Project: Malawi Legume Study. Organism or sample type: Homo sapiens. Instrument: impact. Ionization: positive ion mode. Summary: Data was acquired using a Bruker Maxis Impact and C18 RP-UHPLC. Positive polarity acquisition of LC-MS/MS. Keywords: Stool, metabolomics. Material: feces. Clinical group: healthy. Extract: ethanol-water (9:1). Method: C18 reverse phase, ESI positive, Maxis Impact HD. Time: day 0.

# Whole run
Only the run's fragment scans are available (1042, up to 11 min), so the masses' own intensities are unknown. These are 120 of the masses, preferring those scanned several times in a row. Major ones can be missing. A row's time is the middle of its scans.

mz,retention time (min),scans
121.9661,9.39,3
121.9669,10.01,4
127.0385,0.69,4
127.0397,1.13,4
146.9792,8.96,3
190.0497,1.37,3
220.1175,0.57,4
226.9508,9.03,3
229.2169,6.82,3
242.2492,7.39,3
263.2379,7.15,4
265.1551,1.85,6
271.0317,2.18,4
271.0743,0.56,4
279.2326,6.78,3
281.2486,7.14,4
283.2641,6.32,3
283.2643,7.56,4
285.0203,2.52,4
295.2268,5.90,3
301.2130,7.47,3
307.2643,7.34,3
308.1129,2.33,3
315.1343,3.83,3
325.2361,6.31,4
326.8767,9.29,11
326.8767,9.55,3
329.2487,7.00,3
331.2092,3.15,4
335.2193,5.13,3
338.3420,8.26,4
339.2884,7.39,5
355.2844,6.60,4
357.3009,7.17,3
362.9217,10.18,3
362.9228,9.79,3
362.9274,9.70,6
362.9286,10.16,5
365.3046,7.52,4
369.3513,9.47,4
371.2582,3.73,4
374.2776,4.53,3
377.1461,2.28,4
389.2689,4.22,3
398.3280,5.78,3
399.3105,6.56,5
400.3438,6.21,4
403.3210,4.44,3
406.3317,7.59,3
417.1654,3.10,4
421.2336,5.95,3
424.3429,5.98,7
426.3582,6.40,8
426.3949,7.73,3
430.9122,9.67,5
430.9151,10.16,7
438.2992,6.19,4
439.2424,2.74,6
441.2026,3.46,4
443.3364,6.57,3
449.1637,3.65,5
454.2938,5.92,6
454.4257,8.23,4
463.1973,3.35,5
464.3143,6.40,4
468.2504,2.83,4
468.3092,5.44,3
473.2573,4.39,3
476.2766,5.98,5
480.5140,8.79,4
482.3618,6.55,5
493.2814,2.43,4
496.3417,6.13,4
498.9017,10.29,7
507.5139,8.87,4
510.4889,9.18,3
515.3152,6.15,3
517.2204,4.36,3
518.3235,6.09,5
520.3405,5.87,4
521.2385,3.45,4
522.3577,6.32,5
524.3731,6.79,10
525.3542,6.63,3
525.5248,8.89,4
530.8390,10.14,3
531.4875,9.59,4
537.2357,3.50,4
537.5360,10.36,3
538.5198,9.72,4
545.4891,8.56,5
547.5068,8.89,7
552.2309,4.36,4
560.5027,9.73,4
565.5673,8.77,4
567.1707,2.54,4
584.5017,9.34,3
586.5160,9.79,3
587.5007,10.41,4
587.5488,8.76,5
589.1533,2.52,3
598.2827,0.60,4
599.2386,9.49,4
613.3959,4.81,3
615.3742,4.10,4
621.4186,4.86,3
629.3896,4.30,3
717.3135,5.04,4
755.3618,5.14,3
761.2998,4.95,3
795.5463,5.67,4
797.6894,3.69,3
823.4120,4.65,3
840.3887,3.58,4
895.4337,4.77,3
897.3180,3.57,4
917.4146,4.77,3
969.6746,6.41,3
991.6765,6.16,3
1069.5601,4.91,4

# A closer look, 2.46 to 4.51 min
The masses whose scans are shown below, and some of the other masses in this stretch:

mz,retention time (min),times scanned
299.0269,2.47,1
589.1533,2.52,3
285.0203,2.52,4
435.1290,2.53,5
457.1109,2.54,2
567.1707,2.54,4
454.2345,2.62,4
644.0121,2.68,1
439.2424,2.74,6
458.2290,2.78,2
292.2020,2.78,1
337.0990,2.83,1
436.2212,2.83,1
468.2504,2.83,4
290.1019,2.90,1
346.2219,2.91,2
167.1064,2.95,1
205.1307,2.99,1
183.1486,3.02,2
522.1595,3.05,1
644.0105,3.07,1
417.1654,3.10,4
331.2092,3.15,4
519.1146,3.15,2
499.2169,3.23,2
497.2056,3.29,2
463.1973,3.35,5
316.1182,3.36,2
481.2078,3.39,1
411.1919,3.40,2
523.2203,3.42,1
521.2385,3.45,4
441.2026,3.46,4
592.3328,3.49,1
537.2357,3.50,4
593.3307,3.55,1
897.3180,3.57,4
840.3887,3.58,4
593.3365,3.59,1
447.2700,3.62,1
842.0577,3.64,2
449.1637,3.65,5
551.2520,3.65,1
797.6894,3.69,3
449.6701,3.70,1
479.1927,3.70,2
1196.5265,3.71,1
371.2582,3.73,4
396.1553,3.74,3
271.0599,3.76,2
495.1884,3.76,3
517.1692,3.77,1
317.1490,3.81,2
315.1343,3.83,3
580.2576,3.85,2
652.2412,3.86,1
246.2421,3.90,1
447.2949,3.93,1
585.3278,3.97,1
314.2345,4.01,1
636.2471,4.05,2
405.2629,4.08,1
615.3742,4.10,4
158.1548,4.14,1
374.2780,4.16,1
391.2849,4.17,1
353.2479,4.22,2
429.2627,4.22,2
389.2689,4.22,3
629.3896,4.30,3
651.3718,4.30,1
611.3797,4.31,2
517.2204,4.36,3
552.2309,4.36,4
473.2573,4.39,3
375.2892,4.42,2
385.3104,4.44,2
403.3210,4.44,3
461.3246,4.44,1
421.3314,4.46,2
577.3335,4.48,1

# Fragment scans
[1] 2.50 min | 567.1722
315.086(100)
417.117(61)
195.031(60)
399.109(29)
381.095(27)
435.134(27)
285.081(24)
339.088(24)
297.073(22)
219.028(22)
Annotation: Tentatively O=C1CC(c2ccc(O)cc2)Oc2cc(O)c(C3OC(CO)C(O)C(O)C3OC3OCC(O)C(O)C3O)c(O)c21 or a related isomer (C26H30O14, [M+H]+). Estimated probability 0.51. Likely class: Flavonoids.
Peaks: m/z 219.028 C11H7O5+; m/z 285.081 C9H17O10+; m/z 315.086 C17H15O6+; m/z 339.088 C19H15O6+; m/z 417.117 C21H21O9+

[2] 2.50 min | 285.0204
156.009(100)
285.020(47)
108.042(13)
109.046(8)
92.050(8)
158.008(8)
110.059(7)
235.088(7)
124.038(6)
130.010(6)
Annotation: Tentatively Sulfachloropyridazine, Nc1ccc(S(=O)(=O)Nc2ccc(Cl)nn2)cc1 (C10H9ClN4O2S, [M+H]+). Estimated probability 0.56. Likely class: Benzene and substituted derivatives.
Peaks: m/z 92.050 C6H6N+; m/z 285.020 C10H10ClN4O2S+ precursor
Chance of each structure for C10H9ClN4O2S [M+H]+: Sulfachloropyridazine, Nc1ccc(S(=O)(=O)Nc2ccc(Cl)nn2)cc1 (56%); Sulfaclozine, Nc1ccc(S(=O)(=O)Nc2cncc(Cl)n2)cc1 (37%); other (7%)

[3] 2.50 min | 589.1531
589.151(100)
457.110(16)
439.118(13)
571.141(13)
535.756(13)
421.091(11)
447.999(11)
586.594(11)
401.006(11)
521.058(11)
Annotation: Comes out with scan 1, and the two masses fit one molecule, C26H30O14, as [M+H]+ there and [M+Na]+ here. So this ion is probably C26H30NaO14+.

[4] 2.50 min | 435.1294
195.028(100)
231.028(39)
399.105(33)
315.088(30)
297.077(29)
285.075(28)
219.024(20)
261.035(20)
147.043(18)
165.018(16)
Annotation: [M+H]+ of C21H22O10; probably Hemiphloin, O=C1CC(c2ccc(O)cc2)Oc2cc(O)c(C3OC(CO)C(O)C(O)C3O)c(O)c21 or a near isomer. Estimated probability 0.83.
Peaks: m/z 147.043 C9H7O2+; m/z 165.018 C8H5O4+; m/z 195.028 C9H7O5+; m/z 231.028 C12H7O5+; m/z 285.075 C16H13O5+; m/z 297.077 C17H13O5+; m/z 315.088 C17H15O6+; m/z 399.105 C21H19O8+
Chance of each structure for C21H22O10 [M+H]+: Hemiphloin, O=C1CC(c2ccc(O)cc2)Oc2cc(O)c(C3OC(CO)C(O)C(O)C3O)c(O)c21 (42%); 8-C-Glucosylnaringenin, O=C1CC(c2ccc(O)cc2)Oc2c1c(O)cc(O)c2C1OC(CO)C(O)C(O)C1O (10%); other (48%)

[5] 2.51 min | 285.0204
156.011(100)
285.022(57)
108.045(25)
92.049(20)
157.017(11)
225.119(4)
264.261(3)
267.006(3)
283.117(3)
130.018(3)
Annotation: [M+H]+ of C10H9ClN4O2S, probably Sulfachloropyridazine, Nc1ccc(S(=O)(=O)Nc2ccc(Cl)nn2)cc1. Estimated probability 0.88. Likely class: Benzene and substituted derivatives.
Peaks: m/z 92.049 C6H6N+; m/z 108.045 C6H6NO+; m/z 156.011 C6H6NO2S+; m/z 285.022 C10H10ClN4O2S+ precursor
Chance of each structure for C10H9ClN4O2S [M+H]+: Sulfachloropyridazine, Nc1ccc(S(=O)(=O)Nc2ccc(Cl)nn2)cc1 (88%); Sulfaclozine, Nc1ccc(S(=O)(=O)Nc2cncc(Cl)n2)cc1 (4%); other (8%)

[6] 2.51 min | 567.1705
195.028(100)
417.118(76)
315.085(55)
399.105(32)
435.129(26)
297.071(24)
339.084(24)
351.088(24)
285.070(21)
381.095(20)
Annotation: Tentatively O=C1CC(c2ccc(O)cc2)Oc2cc(O)c(C3OC(CO)C(O)C(O)C3OC3OCC(O)C(O)C3O)c(O)c21 or a related isomer (C26H30O14, [M+H]+). Estimated probability 0.51. Likely class: Flavonoids.
Peaks: m/z 195.028 C9H7O5+; m/z 315.085 C17H15O6+; m/z 339.084 C19H15O6+; m/z 399.105 C21H19O8+; m/z 417.118 C21H21O9+; m/z 435.129 C21H23O10+

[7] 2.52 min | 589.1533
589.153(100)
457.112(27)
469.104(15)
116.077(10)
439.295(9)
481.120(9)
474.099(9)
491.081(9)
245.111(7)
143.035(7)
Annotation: Elutes with scan 1, and the two masses fit one molecule, C26H30O14, as [M+H]+ there and [M+Na]+ here. That would make the ion C26H30NaO14+.

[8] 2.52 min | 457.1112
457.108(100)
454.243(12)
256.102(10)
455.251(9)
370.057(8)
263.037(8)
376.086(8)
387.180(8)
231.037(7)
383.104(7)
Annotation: Appears at about the same time as scan 4, and together they fit one molecule, C21H22O10, as [M+H]+ there and [M+Na]+ here. So this ion is probably C21H22NaO10+.

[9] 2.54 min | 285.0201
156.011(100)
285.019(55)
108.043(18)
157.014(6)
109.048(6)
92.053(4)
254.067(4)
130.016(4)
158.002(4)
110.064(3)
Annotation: Tentatively Sulfachloropyridazine, Nc1ccc(S(=O)(=O)Nc2ccc(Cl)nn2)cc1 (C10H9ClN4O2S, [M+H]+). Estimated probability 0.61.
Peaks: m/z 108.043 C6H6NO+; m/z 130.016 C4H5ClN3+; m/z 156.011 C6H6NO2S+; m/z 285.019 C10H10ClN4O2S+ precursor
Chance of each structure for C10H9ClN4O2S [M+H]+: Sulfachloropyridazine, Nc1ccc(S(=O)(=O)Nc2ccc(Cl)nn2)cc1 (61%); other (39%)

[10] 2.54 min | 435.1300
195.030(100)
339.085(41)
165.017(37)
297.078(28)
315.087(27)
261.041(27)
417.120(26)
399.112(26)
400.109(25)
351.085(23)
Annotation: [M+H]+ of C21H22O10; probably Hemiphloin, O=C1CC(c2ccc(O)cc2)Oc2cc(O)c(C3OC(CO)C(O)C(O)C3O)c(O)c21 or a near isomer. Estimated probability 0.79.
Peaks: m/z 165.017 C8H5O4+; m/z 195.030 C9H7O5+; m/z 261.041 C13H9O6+; m/z 297.078 C17H13O5+; m/z 315.087 C17H15O6+; m/z 339.085 C19H15O6+; m/z 351.085 C20H15O6+; m/z 417.120 C21H21O9+
Chance of each structure for C21H22O10 [M+H]+: Hemiphloin, O=C1CC(c2ccc(O)cc2)Oc2cc(O)c(C3OC(CO)C(O)C(O)C3O)c(O)c21 (33%); 8-C-Glucosylnaringenin, O=C1CC(c2ccc(O)cc2)Oc2c1c(O)cc(O)c2C1OC(CO)C(O)C(O)C1O (9%); other (58%)

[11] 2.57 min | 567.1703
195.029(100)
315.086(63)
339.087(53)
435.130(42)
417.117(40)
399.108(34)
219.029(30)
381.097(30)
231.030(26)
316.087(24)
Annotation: Tentatively O=C1CC(c2ccc(O)cc2)Oc2cc(O)c(C3OC(CO)C(O)C(O)C3OC3OCC(O)C(O)C3O)c(O)c21 or a related isomer (C26H30O14, [M+H]+). Estimated probability 0.52.
Peaks: m/z 195.029 C9H7O5+; m/z 219.029 C11H7O5+; m/z 231.030 C12H7O5+; m/z 315.086 C17H15O6+; m/z 339.087 C19H15O6+; m/z 399.108 C21H19O8+; m/z 417.117 C21H21O9+; m/z 435.130 C21H23O10+

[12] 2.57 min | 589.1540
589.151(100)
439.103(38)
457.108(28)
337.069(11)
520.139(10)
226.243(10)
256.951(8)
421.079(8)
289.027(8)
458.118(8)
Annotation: Comes out with scan 1, and the two masses fit one molecule, C26H30O14, as [M+H]+ there and [M+Na]+ here. Tentatively O=C1CC(c2ccc(O)cc2)Oc2cc(O)c(C3OC(CO)C(O)C(O)C3OC3OCC(O)C(O)C3O)c(O)c21 or a related isomer (C26H30O14, [M+Na]+). Estimated probability 0.51. Likely class: Flavonoids. Another ion of the same compound would help confirm this.
Peaks: m/z 457.108 C21H22NaO10+; m/z 589.151 C26H30NaO14+ precursor

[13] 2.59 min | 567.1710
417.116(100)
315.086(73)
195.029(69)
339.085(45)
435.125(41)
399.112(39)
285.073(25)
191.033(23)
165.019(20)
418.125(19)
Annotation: Tentatively O=C1CC(c2ccc(O)cc2)Oc2cc(O)c(C3OC(CO)C(O)C(O)C3OC3OCC(O)C(O)C3O)c(O)c21 or a related isomer (C26H30O14, [M+H]+). Estimated probability 0.51. Likely class: Flavonoids.
Peaks: m/z 165.019 C8H5O4+; m/z 191.033 C10H7O4+; m/z 195.029 C9H7O5+; m/z 315.086 C17H15O6+; m/z 339.085 C19H15O6+; m/z 399.112 C14H23O13+; m/z 417.116 C21H21O9+; m/z 435.125 C21H23O10+

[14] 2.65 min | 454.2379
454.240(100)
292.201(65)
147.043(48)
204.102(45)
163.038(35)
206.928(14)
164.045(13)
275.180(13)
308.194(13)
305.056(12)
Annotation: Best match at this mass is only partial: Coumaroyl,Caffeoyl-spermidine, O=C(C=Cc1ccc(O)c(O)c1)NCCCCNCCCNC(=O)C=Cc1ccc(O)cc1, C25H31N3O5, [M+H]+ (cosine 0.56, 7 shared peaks).

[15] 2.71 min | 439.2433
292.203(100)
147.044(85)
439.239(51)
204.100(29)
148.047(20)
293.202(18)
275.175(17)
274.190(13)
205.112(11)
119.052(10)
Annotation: Candidate ion formulas, none certain: C22H35N2O7+ 0.09.

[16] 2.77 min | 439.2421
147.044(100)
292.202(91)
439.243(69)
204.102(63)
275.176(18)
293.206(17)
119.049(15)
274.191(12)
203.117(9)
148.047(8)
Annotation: Tentatively Dicoumaroyl Spermidine, O=C(C=Cc1ccc(O)cc1)NCCCCNCCCNC(=O)C=Cc1ccc(O)cc1 or a related isomer (C25H31N3O4, [M+H]+). The selected precursor is its M+1 isotope peak. Estimated probability 0.65.

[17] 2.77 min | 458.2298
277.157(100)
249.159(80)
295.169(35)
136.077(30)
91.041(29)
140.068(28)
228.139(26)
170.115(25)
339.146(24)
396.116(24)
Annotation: Tentatively Tyr-Leu-Tyr, CC(C)CC(NC(=O)C(N)Cc1ccc(O)cc1)C(=O)NC(Cc1ccc(O)cc1)C(=O)O or a related isomer (C24H31N3O6, [M+H]+). This scan alone may not settle the call. Estimated probability 0.51.
Peaks: m/z 91.041 C3H7O3+; m/z 136.077 C8H10NO+; m/z 228.139 C15H18NO+; m/z 249.159 C14H21N2O2+; m/z 295.169 C20H23O2+
Chance of each structure for C24H31N3O6 [M+H]+: Tyr-Leu-Tyr, CC(C)CC(NC(=O)C(N)Cc1ccc(O)cc1)C(=O)NC(Cc1ccc(O)cc1)C(=O)O (24%); Tyr-Ile-Tyr, CCC(C)C(NC(=O)C(N)Cc1ccc(O)cc1)C(=O)NC(Cc1ccc(O)cc1)C(=O)O (13%); Leu-Tyr-Tyr, CC(C)CC(N)C(=O)NC(Cc1ccc(O)cc1)C(=O)NC(Cc1ccc(O)cc1)C(=O)O (6%); other (57%)

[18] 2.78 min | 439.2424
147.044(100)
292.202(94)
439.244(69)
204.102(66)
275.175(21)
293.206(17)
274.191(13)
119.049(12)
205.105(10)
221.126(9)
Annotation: Tentatively Dicoumaroyl Spermidine, O=C(C=Cc1ccc(O)cc1)NCCCCNCCCNC(=O)C=Cc1ccc(O)cc1 or a related isomer (C25H31N3O4, [M+H]+). The selected precursor is its M+1 isotope peak. Estimated probability 0.68.

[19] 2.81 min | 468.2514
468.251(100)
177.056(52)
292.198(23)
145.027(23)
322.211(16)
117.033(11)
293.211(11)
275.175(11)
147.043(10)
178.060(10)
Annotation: Best ion formula, uncertain: C26H34N3O5+. Estimated probability 0.58.
Peaks: m/z 117.033 C8H5O+; m/z 145.027 C9H5O2+; m/z 147.043 C9H7O2+; m/z 177.056 C10H9O3+; m/z 275.175 C16H23N2O2+; m/z 293.211 C18H29O3+; m/z 322.211 C17H28N3O3+; m/z 468.251 C26H34N3O5+ precursor
Chance of each structure for C26H33N3O5 [M+H]+: COc1cc(C=CC(=O)N(CCCCN)CCCNC(=O)C=Cc2ccc(O)cc2)ccc1O (20%); COc1cc(C=CC(=O)NCCCCNCCCNC(=O)C=Cc2ccc(O)cc2)ccc1O (9%); COc1cc(C=CC(=O)N(CCCN)CCCCNC(=O)C=Cc2ccc(O)cc2)ccc1O (7%); COc1cc(C=CC(=O)NCCCCN(CCCN)C(=O)C=Cc2ccc(O)cc2)ccc1O (4%); other (60%)

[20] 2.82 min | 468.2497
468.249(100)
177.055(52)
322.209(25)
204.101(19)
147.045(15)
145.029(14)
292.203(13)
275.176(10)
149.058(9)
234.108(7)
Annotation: Tentatively COc1cc(C=CC(=O)NCCCCN(CCCN)C(=O)C=Cc2ccc(O)cc2)ccc1O or a related isomer (C26H33N3O5, [M+H]+). Estimated probability 0.52. Likely class: Cinnamic acids and derivatives.
Peaks: m/z 145.029 C9H5O2+; m/z 147.045 C9H7O2+; m/z 177.055 C10H9O3+; m/z 204.101 C12H14NO2+; m/z 234.108 C8H16N3O5+; m/z 275.176 C16H23N2O2+; m/z 322.209 C17H28N3O3+; m/z 468.249 C26H34N3O5+ precursor
Chance of each structure for C26H33N3O5 [M+H]+: COc1cc(C=CC(=O)NCCCCN(CCCN)C(=O)C=Cc2ccc(O)cc2)ccc1O (11%); COc1cc(C=CC(=O)NCCCCNCCCNC(=O)C=Cc2ccc(O)cc2)ccc1O (11%); COc1cc(C=CC(=O)N(CCCCN)CCCNC(=O)C=Cc2ccc(O)cc2)ccc1O (10%); COc1cc(C=CC(=O)NCCCNCCCCNC(=O)C=Cc2ccc(O)cc2)ccc1O (5%); other (63%)

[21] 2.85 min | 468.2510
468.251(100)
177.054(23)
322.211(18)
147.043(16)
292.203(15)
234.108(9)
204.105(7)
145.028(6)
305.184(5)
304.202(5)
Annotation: Ion C26H34N3O5+, likely [M+H]+ of C26H33N3O5; structure open. Estimated probability 0.97.
Peaks: m/z 145.028 C9H5O2+; m/z 147.043 C9H7O2+; m/z 177.054 C10H9O3+; m/z 234.108 C8H16N3O5+; m/z 292.203 C16H26N3O2+; m/z 304.202 C17H26N3O2+; m/z 305.184 C17H25N2O3+; m/z 322.211 C17H28N3O3+; m/z 468.251 C26H34N3O5+ precursor
Chance of each structure for C26H33N3O5 [M+H]+: COc1cc(C=CC(=O)N(CCCN)CCCCNC(=O)C=Cc2ccc(O)cc2)ccc1O (18%); COc1cc(C=CC(=O)NCCCCN(CCCN)C(=O)C=Cc2ccc(O)cc2)ccc1O (12%); COc1cc(C=CC(=O)N(CCCCN)CCCNC(=O)C=Cc2ccc(O)cc2)ccc1O (11%); COc1cc(C=CC(=O)NCCCN(CCCCN)C(=O)C=Cc2ccc(O)cc2)ccc1O (10%); COc1cc(C=CC(=O)NCCCNCCCCNC(=O)C=Cc2ccc(O)cc2)ccc1O (10%); other (39%)

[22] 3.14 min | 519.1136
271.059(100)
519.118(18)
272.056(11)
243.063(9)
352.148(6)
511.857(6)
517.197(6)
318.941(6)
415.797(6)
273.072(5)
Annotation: Composition C24H23O13+; not identified further. Estimated probability 0.96.
Peaks: m/z 243.063 C14H11O4+; m/z 271.059 C15H11O5+; m/z 519.118 C24H23O13+ precursor

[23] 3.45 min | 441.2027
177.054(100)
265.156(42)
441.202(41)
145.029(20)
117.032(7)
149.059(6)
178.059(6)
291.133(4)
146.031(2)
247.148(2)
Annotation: [M+H]+ of C24H28N2O6. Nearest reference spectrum Diferuloyl putrescine, COc1cc(C=CC(=O)NCCCCNC(=O)C=Cc2ccc(O)c(OC)c2)ccc1O; the fit is partial, so an isomer is as likely. Class: Phenols.
Peaks: m/z 117.032 C8H5O+; m/z 145.029 C9H5O2+; m/z 149.059 C9H9O2+; m/z 177.054 C10H9O3+; m/z 247.148 C19H19+; m/z 441.202 C24H29N2O6+ precursor

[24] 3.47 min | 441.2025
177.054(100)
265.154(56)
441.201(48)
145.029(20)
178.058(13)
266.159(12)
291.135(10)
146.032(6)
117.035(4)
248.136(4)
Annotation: [M+H]+ of Diferuloyl putrescine (C24H28N2O6); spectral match. COc1cc(C=CC(=O)NCCCCNC(=O)C=Cc2ccc(O)c(OC)c2)ccc1O A positional isomer or stereoisomer could give the same spectrum. Belongs to Benzenoids > Phenols.
Peaks: m/z 117.035 C8H5O+; m/z 145.029 C9H5O2+; m/z 177.054 C10H9O3+ feruloyl acylium; m/z 265.154 C14H21N2O3+; m/z 441.201 C24H29N2O6+ precursor

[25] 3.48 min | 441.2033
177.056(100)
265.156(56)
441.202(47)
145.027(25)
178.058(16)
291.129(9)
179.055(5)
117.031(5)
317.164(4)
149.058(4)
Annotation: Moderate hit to Diferuloyl putrescine, COc1cc(C=CC(=O)NCCCCNC(=O)C=Cc2ccc(O)c(OC)c2)ccc1O; C24H28N2O6 as [M+H]+. The formula is firmer than the structure.
Peaks: m/z 145.027 C9H5O2+; m/z 149.058 C9H9O2+; m/z 177.056 C10H9O3+; m/z 265.156 C14H21N2O3+; m/z 441.202 C24H29N2O6+ precursor

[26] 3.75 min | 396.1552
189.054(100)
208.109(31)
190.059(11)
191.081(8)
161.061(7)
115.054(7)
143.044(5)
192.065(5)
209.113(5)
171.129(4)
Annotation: Best ion formula, uncertain: C21H22N3O5+. Estimated probability 0.81.
Peaks: m/z 115.054 C9H7+; m/z 143.044 C5H7N2O3+; m/z 189.054 C11H9O3+; m/z 191.081 C10H11N2O2+; m/z 192.065 C10H10NO3+; m/z 208.109 C10H14N3O2+

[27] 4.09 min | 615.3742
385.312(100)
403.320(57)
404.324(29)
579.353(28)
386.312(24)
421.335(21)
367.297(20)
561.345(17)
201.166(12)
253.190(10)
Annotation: Ion C32H55O11+, likely [M+H]+ of C32H54O11; structure open. Estimated probability 0.94. Likely class: Steroids and steroid derivatives.
Peaks: m/z 385.312 C26H41O2+; m/z 403.320 C26H43O3+; m/z 421.335 C26H45O4+; m/z 561.345 C32H49O8+; m/z 579.353 C32H51O9+

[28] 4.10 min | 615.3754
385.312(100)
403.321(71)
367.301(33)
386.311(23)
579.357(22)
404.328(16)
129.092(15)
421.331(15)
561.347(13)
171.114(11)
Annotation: Ion C32H55O11+, likely [M+H]+ of C32H54O11; structure open. Estimated probability 0.93. Likely class: Steroids and steroid derivatives.
Peaks: m/z 129.092 C7H13O2+; m/z 385.312 C26H41O2+; m/z 403.321 C26H43O3+; m/z 421.331 C26H45O4+; m/z 561.347 C32H49O8+; m/z 579.357 C32H51O9+

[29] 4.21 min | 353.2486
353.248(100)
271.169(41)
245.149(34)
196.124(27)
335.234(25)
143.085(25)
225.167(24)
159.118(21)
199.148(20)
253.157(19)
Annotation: Composition C24H33O2+; not identified further. Estimated probability 1.00. Likely class: Steroids and steroid derivatives. May be an in-source fragment.
Peaks: m/z 143.085 C11H11+; m/z 159.118 C12H15+; m/z 199.148 C15H19+; m/z 253.157 C18H21O+; m/z 271.169 C18H23O2+; m/z 335.234 C24H31O+; m/z 353.248 C24H33O2+ precursor

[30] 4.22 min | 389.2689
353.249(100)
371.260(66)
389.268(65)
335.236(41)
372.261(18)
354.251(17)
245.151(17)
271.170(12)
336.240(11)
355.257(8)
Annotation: Composition C24H37O4+; not identified further. Estimated probability 1.00.
Peaks: m/z 271.170 C18H23O2+; m/z 335.236 C24H31O+; m/z 353.249 C24H33O2+; m/z 371.260 C24H35O3+; m/z 389.268 C24H37O4+ precursor

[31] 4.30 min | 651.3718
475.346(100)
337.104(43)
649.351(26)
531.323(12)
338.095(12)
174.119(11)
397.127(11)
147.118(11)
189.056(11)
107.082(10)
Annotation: Best ion formula, uncertain: C33H56NaO11+. This scan alone may not settle the call. Estimated probability 0.72.
Peaks: m/z 147.118 C11H15+; m/z 189.056 C11H9O3+; m/z 475.346 C29H47O5+

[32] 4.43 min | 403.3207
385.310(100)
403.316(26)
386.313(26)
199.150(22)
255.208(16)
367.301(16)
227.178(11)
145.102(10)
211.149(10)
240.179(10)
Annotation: Tentatively CC(CCC(O)CCO)C1CCC2C3C(O)CC4CC(O)CCC4(C)C3CC(O)C12C or a related isomer (C26H46O5, [M+H-2H2O]+). Estimated probability 0.63. Likely class: Steroids and steroid derivatives.
Peaks: m/z 145.102 C11H13+; m/z 199.150 C15H19+; m/z 211.149 C16H19+; m/z 227.178 C17H23+; m/z 367.301 C26H39O+; m/z 385.310 C26H41O2+; m/z 403.316 C26H43O3+ precursor

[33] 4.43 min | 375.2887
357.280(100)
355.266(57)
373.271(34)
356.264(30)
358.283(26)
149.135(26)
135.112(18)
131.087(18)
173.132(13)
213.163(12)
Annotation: Composition C24H39O3+; not identified further.

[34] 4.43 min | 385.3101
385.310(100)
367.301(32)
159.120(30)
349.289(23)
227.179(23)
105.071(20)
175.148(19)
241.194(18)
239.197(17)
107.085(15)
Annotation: Best ion formula, uncertain: C26H41O2+.

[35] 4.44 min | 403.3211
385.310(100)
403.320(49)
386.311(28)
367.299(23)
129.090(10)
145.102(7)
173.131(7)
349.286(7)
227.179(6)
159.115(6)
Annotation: Composition C26H43O3+; not identified further. Estimated probability 1.00. Likely class: Steroids and steroid derivatives.
Peaks: m/z 129.090 C7H13O2+; m/z 145.102 C11H13+; m/z 159.115 C12H15+; m/z 173.131 C13H17+; m/z 227.179 C17H23+; m/z 349.286 C26H37+; m/z 367.299 C26H39O+; m/z 385.310 C26H41O2+; m/z 403.320 C26H43O3+ precursor

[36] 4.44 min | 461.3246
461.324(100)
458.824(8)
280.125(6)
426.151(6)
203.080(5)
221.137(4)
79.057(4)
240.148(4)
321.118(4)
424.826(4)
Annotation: Best ion formula, uncertain: C28H45O5+. This scan alone may not settle the call.

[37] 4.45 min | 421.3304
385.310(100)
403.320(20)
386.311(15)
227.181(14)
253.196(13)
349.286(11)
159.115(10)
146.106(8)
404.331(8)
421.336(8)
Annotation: Appears at about the same time as scan 32, and the two masses fit one molecule, C26H46O5, as [M+H-2H2O]+ there and [M+H-H2O]+ here. That would make the ion C26H45O4+.
Peaks: m/z 227.181 C17H23+; m/z 349.286 C26H37+; m/z 385.310 C26H41O2+; m/z 403.320 C26H43O3+; m/z 421.336 C26H45O4+ precursor

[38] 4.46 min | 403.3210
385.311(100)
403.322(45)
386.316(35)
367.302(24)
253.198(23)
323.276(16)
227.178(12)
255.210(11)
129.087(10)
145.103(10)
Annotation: Composition C26H43O3+; not identified further. Estimated probability 1.00.
Peaks: m/z 145.103 C11H13+; m/z 227.178 C17H23+; m/z 255.210 C19H27+; m/z 323.276 C24H35+; m/z 367.302 C26H39O+; m/z 385.311 C26H41O2+; m/z 403.322 C26H43O3+ precursor

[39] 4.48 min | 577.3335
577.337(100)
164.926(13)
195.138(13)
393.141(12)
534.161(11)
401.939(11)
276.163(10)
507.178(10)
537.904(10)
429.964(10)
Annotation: Best ion formula, uncertain: C30H50NaO9+. Another ion of the same compound would help confirm this.

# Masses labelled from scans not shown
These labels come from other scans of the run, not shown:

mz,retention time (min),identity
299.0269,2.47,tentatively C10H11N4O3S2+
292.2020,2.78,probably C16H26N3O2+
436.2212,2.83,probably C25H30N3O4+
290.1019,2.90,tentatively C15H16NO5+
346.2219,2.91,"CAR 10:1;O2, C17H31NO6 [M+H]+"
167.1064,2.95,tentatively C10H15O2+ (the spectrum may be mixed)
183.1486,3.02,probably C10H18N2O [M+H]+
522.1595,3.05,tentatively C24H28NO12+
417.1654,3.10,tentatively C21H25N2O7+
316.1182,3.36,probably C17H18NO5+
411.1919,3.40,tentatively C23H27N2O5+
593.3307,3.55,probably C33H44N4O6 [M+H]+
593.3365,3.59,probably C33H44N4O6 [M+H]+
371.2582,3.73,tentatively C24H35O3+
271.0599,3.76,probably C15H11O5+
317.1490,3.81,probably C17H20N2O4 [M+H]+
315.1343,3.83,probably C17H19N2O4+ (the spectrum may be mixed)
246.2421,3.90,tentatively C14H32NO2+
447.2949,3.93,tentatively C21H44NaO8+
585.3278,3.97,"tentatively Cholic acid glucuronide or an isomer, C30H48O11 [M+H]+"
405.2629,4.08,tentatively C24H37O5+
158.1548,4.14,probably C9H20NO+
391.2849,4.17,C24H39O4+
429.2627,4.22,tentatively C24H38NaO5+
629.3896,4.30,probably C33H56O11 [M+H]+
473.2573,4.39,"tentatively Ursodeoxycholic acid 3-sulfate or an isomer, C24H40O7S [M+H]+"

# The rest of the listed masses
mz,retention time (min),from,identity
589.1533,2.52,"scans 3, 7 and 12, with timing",probably [M+Na]+ of the molecule that gives 567.1707 (C26H30O14)
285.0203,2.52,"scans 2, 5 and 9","likely Sulfachloropyridazine, C10H9ClN4O2S [M+H]+, often an added standard"
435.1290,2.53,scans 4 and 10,"likely Hemiphloin or an isomer, C21H22O10 [M+H]+"
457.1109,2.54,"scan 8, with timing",probably [M+Na]+ of the molecule that gives 435.1290 (likely Hemiphloin or an isomer)
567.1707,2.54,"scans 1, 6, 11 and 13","tentatively O=C1CC(c2ccc(O)cc2)Oc2cc(O)c(C3OC(CO)C(O)C(O)C3OC3OCC(O)C(O)C3O)c(O)c21 or an isomer, C26H30O14 [M+H]+"
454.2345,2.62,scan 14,unassigned
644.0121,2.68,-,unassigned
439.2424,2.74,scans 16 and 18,perhaps an isotope peak of C25H32N3O4+
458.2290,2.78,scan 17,"tentatively Tyr-Leu-Tyr or an isomer, C24H31N3O6 [M+H]+"
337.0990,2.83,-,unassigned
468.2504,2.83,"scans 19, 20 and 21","tentatively COc1cc(C=CC(=O)NCCCCN(CCCN)C(=O)C=Cc2ccc(O)cc2)ccc1O or an isomer, C26H33N3O5 [M+H]+"
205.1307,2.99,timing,probably [M+Na]+ of the molecule that gives 183.1486 (C10H18N2O)
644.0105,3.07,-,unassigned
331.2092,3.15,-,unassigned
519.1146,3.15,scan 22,C24H23O13+
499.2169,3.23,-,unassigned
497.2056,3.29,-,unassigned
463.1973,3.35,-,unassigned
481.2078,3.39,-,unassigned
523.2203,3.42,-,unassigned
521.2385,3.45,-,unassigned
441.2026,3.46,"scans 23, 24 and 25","putatively Diferuloyl putrescine, C24H28N2O6 [M+H]+"
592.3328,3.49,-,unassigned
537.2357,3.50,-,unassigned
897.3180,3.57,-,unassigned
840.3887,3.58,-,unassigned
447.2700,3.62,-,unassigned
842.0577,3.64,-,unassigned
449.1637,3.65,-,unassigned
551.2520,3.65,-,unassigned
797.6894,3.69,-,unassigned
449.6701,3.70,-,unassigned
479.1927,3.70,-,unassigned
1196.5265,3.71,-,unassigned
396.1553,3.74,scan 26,tentatively C21H22N3O5+
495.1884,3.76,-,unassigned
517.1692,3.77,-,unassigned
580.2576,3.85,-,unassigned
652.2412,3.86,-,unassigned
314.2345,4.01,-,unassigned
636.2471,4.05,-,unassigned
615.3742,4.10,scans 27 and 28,probably C32H54O11 [M+H]+
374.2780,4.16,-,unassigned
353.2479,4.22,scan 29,C24H33O2+
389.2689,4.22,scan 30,C24H37O4+
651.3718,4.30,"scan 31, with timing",probably [M+Na]+ of the molecule that gives 629.3896 (C33H56O11)
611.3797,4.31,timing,probably [M+H-H2O]+ of the molecule that gives 629.3896 (C33H56O11)
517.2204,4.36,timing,probably [M+2Na-H]+ of the molecule that gives 473.2573 (tentatively Ursodeoxycholic acid 3-sulfate or an isomer)
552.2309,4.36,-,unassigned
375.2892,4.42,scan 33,probably C24H39O3+
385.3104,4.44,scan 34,tentatively C26H41O2+
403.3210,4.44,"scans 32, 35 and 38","tentatively CC(CCC(O)CCO)C1CCC2C3C(O)CC4CC(O)CCC4(C)C3CC(O)C12C or an isomer, C26H46O5 [M+H-2H2O]+"
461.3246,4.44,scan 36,tentatively C28H45O5+
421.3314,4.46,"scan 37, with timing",probably [M+H-H2O]+ of the molecule that gives 403.3210 (C26H46O5)
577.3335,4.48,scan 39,tentatively C30H50NaO9+

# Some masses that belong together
- At 2.53 min, 2 masses probably come from one molecule, likely Hemiphloin or an isomer (C21H22O10): 435.1290 [M+H]+ and 457.1109 [M+Na]+.
- At 2.54 min, 2 masses probably come from one molecule, tentatively O=C1CC(c2ccc(O)cc2)Oc2cc(O)c(C3OC(CO)C(O)C(O)C3OC3OCC(O)C(O)C3O)c(O)c21 or an isomer (C26H30O14): 567.1707 [M+H]+ and 589.1533 [M+Na]+.
- At 3.02 min, 2 masses probably come from one molecule, C10H18N2O: 183.1486 [M+H]+ and 205.1307 [M+Na]+.
- At 4.30 min, 3 masses probably come from one molecule, C33H56O11: 629.3896 [M+H]+, 651.3718 [M+Na]+ and 611.3797 [M+H-H2O]+.
- At 4.39 min, 2 masses probably come from one molecule, tentatively Ursodeoxycholic acid 3-sulfate or an isomer (C24H40O7S): 473.2573 [M+H]+ and 517.2204 [M+2Na-H]+.
- At 4.44 min, 2 masses probably come from one molecule, tentatively CC(CCC(O)CCO)C1CCC2C3C(O)CC4CC(O)CCC4(C)C3CC(O)C12C or an isomer (C26H46O5): 403.3210 [M+H-2H2O]+ and 421.3314 [M+H-H2O]+.